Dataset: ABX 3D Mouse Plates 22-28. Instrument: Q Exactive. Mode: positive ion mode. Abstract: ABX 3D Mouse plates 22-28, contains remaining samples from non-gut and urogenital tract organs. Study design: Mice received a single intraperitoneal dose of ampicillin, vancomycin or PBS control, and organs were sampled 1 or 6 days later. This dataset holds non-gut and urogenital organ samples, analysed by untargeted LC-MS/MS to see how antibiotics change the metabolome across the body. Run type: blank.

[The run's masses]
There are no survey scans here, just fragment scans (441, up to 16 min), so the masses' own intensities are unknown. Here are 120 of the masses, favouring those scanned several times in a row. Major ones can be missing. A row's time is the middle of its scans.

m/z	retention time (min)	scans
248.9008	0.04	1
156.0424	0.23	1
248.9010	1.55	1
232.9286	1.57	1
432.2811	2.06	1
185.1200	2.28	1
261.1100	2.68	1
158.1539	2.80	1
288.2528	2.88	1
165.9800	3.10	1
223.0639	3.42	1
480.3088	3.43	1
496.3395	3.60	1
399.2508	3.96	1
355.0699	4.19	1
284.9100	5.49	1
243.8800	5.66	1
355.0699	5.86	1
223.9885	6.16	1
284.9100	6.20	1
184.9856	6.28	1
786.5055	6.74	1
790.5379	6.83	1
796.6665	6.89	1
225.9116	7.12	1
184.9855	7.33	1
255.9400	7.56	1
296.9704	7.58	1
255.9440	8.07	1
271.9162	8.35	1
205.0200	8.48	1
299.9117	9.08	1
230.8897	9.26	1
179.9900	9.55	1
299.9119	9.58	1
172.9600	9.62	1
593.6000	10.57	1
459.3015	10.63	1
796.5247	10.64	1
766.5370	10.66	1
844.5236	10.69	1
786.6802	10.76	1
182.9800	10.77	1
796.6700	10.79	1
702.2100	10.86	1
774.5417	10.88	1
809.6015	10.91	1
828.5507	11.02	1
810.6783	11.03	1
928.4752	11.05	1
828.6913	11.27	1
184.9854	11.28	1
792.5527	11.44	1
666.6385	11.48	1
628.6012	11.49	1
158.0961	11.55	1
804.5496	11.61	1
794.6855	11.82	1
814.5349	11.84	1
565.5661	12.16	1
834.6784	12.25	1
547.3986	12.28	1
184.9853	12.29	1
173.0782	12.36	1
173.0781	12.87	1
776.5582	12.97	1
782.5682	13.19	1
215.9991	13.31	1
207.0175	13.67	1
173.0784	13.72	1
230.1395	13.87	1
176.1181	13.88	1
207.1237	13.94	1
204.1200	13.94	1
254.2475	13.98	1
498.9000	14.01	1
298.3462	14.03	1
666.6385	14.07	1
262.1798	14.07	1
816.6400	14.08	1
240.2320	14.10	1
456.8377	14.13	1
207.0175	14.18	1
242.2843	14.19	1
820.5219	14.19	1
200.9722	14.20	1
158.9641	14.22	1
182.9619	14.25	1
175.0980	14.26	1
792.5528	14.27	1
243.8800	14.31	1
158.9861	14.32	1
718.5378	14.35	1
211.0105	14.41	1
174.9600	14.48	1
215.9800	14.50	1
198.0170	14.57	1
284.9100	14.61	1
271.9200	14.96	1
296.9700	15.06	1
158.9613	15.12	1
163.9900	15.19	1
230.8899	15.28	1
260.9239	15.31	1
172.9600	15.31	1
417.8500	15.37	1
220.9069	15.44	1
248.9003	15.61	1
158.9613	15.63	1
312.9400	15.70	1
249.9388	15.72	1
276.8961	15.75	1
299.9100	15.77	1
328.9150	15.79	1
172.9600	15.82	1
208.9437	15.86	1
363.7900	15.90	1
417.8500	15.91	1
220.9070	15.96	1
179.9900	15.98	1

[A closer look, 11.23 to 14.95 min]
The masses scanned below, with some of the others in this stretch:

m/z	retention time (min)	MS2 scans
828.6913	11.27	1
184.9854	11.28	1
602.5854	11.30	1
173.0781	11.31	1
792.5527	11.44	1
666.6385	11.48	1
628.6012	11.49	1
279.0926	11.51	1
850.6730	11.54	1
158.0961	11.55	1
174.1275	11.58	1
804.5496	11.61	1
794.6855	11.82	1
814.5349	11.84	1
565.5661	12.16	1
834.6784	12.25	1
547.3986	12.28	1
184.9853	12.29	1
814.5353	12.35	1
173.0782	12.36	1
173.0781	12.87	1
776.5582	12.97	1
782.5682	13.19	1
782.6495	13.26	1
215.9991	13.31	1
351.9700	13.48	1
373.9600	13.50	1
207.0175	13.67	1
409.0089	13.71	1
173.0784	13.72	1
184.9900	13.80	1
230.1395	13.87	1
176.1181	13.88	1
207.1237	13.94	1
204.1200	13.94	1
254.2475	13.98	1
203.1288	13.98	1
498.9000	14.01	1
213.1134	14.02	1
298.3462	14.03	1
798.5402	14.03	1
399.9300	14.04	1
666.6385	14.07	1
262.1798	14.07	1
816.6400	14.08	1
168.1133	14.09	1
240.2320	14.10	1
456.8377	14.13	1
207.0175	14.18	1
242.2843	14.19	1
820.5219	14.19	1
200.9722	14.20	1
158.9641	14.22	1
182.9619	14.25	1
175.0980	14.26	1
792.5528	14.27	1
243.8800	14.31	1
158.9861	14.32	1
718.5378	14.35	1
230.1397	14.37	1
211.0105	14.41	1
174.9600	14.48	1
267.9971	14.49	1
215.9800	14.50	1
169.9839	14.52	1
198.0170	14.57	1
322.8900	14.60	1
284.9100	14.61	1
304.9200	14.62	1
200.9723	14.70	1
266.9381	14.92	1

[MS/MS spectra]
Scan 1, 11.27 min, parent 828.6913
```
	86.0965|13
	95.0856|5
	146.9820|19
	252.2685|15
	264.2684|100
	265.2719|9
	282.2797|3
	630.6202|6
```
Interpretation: [M+H]+ of HexCer 42:1;O3, C48H93NO9. Confidence 0.93.
Peaks: 86.0965 C5H12N+ | 95.0856 C7H11+ | 252.2685 C17H34N+ | 264.2684 C18H34N+ | 630.6202 C42H80NO2+

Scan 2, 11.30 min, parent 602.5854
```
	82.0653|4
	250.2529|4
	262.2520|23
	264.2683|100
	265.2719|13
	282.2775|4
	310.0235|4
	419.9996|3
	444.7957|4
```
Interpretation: [M+H-H2O]+ of Cer 18:1;O2/22:1, C40H77NO3 (rule-based lipid annotation).
Peaks: 250.2529 C17H32N+ | 262.2520 C18H32N+ | 264.2683 C18H34N+ | 282.2775 C18H36NO+

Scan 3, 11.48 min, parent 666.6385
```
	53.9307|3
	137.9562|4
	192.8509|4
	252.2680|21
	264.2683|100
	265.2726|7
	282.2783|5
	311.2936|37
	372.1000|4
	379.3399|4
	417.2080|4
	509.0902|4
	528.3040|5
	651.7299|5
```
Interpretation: C42H84NO4+; most likely C42H83NO4 as [M+H]+. No structure assigned. Confidence 0.94. Likely class: Sphingolipids.
Peaks: 252.2680 C17H34N+ | 264.2683 C18H34N+ | 282.2783 C18H36NO+ | 311.2936 C20H39O2+

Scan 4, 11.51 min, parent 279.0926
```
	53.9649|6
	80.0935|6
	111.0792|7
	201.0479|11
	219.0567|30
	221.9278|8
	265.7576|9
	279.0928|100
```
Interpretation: Tentative composition C18H16OP+.

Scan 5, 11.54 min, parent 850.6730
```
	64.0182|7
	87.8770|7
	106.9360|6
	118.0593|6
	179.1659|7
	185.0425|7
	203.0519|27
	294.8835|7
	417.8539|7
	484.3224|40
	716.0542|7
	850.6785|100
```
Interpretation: C48H93NNaO9+; most likely C48H93NO9 as [M+Na]+. No structure assigned. Confidence 0.82.
Peaks: 64.0182 C4H2N+ | 185.0425 C6H10NaO5+ | 203.0519 C6H12NaO6+ | 484.3224 C24H47NNaO7+ | 850.6785 C48H93NNaO9+ precursor

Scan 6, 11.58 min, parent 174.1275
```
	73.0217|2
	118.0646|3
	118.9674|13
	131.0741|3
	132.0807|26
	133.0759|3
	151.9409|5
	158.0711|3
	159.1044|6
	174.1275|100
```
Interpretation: Ion formula C12H16N+; adduct and structure open. Confidence 1.00.
Peaks: 118.0646 C8H8N+ loss of C4H8 | 132.0807 C9H10N+ loss of C3H6 | 159.1044 C11H13N+• | 174.1275 C12H16N+ precursor
Possible structures for C12H15N [M+H]+ (probability): 2,2,4-Trimethyl-1,2-dihydroquinoline, CC1=CC(C)(C)Nc2ccccc21: 37% | none of these: 63%

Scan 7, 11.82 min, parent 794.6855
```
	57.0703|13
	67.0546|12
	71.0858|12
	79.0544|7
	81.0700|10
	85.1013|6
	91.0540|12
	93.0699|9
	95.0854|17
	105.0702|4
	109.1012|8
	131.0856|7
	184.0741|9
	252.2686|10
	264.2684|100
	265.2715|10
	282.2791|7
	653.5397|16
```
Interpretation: Formula: undetermined. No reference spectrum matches.

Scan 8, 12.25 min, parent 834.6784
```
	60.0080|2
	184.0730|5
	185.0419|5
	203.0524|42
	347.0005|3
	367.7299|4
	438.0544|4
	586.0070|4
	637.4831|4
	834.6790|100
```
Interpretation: C48H93NNaO8+; most likely C48H93NO8 as [M+Na]+. No structure assigned. Confidence 0.70.
Peaks: 60.0080 CH2NO2+ | 185.0419 C6H10NaO5+ | 203.0524 C6H12NaO6+ | 834.6790 C48H93NNaO8+ precursor

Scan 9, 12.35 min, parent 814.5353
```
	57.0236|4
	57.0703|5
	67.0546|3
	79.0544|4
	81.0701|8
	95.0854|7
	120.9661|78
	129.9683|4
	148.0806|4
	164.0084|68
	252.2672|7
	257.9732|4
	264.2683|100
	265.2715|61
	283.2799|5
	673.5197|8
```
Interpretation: Formula: undetermined. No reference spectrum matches.

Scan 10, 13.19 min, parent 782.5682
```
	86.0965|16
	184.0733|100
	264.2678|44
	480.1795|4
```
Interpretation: Probably PC 36:4, C44H80NO8P, as [M+H]+. Confidence 0.81.
Peaks: 86.0965 C5H12N+ | 184.0733 C5H15NO4P+ | 264.2678 C18H34N+

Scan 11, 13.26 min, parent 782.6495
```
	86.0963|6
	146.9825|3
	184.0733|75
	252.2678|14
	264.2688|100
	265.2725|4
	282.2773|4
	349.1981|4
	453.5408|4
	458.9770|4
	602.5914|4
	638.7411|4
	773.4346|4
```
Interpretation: Level 3: HexCer 18:1;O2/22:1 | C46H87NO8 | [M+H]+.
Peaks: 252.2678 C17H34N+ | 264.2688 C18H34N+

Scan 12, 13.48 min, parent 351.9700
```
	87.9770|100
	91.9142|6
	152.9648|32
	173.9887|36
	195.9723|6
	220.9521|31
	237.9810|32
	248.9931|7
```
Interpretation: Reads as inorganic or metal-containing ion. Confidence 0.80.

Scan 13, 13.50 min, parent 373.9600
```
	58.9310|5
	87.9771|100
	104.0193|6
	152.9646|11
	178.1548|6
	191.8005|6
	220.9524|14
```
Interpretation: Reads as inorganic or metal-containing ion. Confidence 0.80.

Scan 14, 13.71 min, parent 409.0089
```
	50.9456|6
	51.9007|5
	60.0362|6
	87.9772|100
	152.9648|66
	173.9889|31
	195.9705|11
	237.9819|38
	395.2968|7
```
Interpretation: Reads as inorganic or metal-containing ion. Confidence 0.80.

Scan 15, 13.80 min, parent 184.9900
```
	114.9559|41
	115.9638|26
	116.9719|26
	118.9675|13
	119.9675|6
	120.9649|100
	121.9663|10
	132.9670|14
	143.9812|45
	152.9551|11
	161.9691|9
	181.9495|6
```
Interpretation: Reads as inorganic or metal-containing ion. Confidence 0.80.

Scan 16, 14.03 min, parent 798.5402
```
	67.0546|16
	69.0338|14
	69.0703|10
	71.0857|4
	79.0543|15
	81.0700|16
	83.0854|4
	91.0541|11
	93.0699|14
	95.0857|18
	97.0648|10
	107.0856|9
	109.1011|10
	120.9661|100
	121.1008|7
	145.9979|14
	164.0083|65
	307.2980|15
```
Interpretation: Ion formula C45H78NNaO7P+; adduct and structure open. Confidence 0.91. Likely class: Glycerophospholipids. Another ion of the same compound would help confirm this.
Peaks: 67.0546 C5H7+ | 69.0338 C4H5O+ | 69.0703 C5H9+ | 71.0857 C5H11+ | 79.0543 C6H7+ | 81.0700 C6H9+ | 83.0854 C6H11+ | 91.0541 C7H7+ | 93.0699 C7H9+ | 95.0857 C7H11+ | 97.0648 C6H9O+ | 107.0856 C8H11+ | 109.1011 C8H13+ | 121.1008 C9H13+ | 145.9979 C2H6NNaO3P+ | 164.0083 C2H8NNaO4P+

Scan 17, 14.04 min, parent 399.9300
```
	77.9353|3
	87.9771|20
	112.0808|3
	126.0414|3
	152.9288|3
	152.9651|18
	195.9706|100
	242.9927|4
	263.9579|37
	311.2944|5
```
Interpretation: Reads as inorganic or metal-containing ion. Confidence 0.80.

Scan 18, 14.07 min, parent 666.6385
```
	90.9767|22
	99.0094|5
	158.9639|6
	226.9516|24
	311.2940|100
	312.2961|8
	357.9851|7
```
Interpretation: Tentatively dimethylbis[2-(octadecanoyloxy)ethyl]azanium, CCCCCCCCCCCCCCCCCC(=O)OCC[N+](C)(C)CCOC(=O)CCCCCCCCCCCCCCCCC or a related isomer (C42H84NO4, [M]+). Confidence 0.53.
Peaks: 311.2940 C20H39O2+

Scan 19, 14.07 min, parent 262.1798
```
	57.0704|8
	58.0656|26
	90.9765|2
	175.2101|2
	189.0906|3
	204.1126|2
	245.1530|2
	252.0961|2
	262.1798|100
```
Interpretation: Ion formula C16H24NO2+; adduct and structure open. Confidence 1.00.
Peaks: 57.0704 C4H9+ | 58.0656 C3H8N+ | 189.0906 C12H13O2+ loss of C4H11N | 245.1530 C16H21O2+ loss of NH3 | 262.1798 C16H24NO2+ precursor

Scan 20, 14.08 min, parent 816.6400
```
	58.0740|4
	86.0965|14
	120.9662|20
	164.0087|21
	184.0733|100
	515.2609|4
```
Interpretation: C46H91NO8P+; most likely C46H90NO8P as [M+H]+. No structure assigned. Confidence 0.99. Likely class: Glycerophospholipids.
Peaks: 86.0965 C5H12N+ | 184.0733 C5H15NO4P+

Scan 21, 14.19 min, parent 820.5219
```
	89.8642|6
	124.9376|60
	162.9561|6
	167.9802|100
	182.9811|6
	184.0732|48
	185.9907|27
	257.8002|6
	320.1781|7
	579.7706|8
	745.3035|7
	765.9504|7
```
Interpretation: Tentative composition C42H81KNNaO8P+. Another ion of the same compound would help confirm this. Confidence 0.81.

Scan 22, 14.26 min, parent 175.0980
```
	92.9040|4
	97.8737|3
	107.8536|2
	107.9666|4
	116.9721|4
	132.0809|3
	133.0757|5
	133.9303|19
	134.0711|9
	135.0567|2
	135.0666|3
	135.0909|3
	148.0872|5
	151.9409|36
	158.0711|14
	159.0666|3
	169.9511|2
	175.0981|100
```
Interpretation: Ion formula C9H11N4+; adduct and structure open. This scan alone may not settle the call.

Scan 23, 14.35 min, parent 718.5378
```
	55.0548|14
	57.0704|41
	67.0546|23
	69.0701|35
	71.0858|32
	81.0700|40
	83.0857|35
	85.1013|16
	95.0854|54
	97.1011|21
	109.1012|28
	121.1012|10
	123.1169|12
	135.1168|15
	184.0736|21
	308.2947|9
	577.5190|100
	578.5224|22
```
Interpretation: Ion formula C39H77NO8P+; adduct and structure open. Confidence 1.00. Likely class: Glycerophospholipids.
Peaks: 55.0548 C4H7+ | 57.0704 C4H9+ | 67.0546 C5H7+ | 69.0701 C5H9+ | 71.0858 C5H11+ | 81.0700 C6H9+ | 83.0857 C6H11+ | 85.1013 C6H13+ | 95.0854 C7H11+ | 97.1011 C7H13+ | 109.1012 C8H13+ | 121.1012 C9H13+ | 123.1169 C9H15+ | 135.1168 C10H15+ | 184.0736 C5H15NO4P+ | 308.2947 C20H38NO+ | 577.5190 C37H69O4+

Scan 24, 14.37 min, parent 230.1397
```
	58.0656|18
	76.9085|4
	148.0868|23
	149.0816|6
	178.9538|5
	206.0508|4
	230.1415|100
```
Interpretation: C12H16N5+; most likely C12H15N5 as [M+H]+. No structure assigned. This scan alone may not settle the call. Confidence 0.75.
Peaks: 58.0656 C3H8N+ | 148.0868 C8H10N3+ loss of C4H6N2 | 149.0816 C7H9N4+ loss of C5H7N | 230.1415 C12H16N5+ precursor

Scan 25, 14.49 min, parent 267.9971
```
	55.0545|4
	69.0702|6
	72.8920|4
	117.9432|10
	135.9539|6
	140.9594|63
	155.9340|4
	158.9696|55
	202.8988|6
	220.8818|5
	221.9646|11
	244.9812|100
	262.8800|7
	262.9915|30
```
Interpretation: Reads as inorganic or metal-containing ion. Confidence 0.80.

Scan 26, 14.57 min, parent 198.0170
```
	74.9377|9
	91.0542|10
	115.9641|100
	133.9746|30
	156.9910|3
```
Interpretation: Reads as inorganic or metal-containing ion. Confidence 0.80.

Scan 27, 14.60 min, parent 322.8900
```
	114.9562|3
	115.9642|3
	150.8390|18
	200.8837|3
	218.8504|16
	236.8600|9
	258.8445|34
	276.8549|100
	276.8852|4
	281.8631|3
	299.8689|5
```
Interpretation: Reads as inorganic or metal-containing ion. Confidence 0.80.

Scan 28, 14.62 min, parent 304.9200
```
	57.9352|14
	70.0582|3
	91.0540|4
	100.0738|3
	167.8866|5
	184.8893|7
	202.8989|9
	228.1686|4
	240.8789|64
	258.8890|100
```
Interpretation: Reads as inorganic or metal-containing ion. Confidence 0.80.

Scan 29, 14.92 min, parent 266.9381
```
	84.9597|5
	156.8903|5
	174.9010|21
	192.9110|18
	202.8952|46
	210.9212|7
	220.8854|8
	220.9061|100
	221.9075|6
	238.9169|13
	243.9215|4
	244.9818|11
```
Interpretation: Reads as inorganic or metal-containing ion. Confidence 0.80.

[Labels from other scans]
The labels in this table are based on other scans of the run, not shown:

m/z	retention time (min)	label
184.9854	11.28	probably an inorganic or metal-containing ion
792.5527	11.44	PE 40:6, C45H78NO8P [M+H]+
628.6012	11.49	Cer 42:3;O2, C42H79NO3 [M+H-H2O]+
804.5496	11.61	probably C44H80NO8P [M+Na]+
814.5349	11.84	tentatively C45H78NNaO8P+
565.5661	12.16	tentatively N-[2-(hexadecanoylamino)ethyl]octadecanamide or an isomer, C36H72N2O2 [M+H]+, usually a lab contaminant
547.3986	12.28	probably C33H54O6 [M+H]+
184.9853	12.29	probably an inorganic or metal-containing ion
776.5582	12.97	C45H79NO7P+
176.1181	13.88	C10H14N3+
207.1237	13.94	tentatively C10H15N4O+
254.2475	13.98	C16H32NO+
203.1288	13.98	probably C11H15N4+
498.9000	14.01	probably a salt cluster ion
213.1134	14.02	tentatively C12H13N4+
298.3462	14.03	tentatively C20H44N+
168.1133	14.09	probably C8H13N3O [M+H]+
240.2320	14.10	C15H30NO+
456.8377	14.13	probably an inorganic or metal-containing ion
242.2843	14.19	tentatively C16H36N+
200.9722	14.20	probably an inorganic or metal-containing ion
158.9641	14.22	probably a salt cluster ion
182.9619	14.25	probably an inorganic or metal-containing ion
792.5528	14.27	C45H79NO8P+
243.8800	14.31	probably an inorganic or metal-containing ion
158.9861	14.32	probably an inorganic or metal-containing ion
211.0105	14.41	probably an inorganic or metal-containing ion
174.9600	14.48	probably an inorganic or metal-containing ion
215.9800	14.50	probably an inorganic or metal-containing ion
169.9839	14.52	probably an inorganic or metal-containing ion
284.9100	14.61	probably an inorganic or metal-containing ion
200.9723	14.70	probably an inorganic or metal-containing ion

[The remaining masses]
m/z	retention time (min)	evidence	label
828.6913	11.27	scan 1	HexCer 42:1;O3, C48H93NO9 [M+H]+
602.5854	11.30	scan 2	Cer 18:1;O2/22:1, C40H77NO3 [M+H-H2O]+
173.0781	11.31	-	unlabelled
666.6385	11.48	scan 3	probably C42H83NO4 [M+H]+
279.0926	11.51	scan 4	tentatively C18H16OP+
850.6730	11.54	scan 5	probably C48H93NO9 [M+Na]+
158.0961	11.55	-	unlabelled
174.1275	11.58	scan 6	C12H16N+
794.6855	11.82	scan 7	unlabelled
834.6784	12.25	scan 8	probably C48H93NO8 [M+Na]+
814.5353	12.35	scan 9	unlabelled
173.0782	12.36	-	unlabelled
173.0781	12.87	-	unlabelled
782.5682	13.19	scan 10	likely PC 36:4, C44H80NO8P [M+H]+
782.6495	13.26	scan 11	HexCer 18:1;O2/22:1, C46H87NO8 [M+H]+
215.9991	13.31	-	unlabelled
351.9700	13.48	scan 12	probably an inorganic or metal-containing ion
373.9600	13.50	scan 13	probably an inorganic or metal-containing ion
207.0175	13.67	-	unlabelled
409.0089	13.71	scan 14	probably an inorganic or metal-containing ion
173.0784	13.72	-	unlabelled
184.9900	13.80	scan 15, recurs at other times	probably an inorganic or metal-containing ion (perhaps background, or a peak's tail)
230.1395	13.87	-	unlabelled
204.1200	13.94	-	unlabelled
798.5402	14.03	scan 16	probably C45H78NNaO7P+
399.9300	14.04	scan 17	probably an inorganic or metal-containing ion
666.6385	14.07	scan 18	tentatively dimethylbis[2-(octadecanoyloxy)ethyl]azanium or an isomer, C42H84NO4 [M]+, usually a lab contaminant
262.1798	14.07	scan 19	C16H24NO2+
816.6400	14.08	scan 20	probably C46H90NO8P [M+H]+
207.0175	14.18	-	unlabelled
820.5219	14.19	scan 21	tentatively C42H81KNNaO8P+
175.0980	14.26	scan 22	probably C9H11N4+
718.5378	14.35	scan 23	C39H77NO8P+
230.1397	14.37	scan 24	probably C12H15N5 [M+H]+
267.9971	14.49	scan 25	probably an inorganic or metal-containing ion
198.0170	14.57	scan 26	probably an inorganic or metal-containing ion
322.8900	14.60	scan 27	probably an inorganic or metal-containing ion
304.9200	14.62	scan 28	probably an inorganic or metal-containing ion
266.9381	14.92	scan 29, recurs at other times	probably an inorganic or metal-containing ion (perhaps background, or a peak's tail)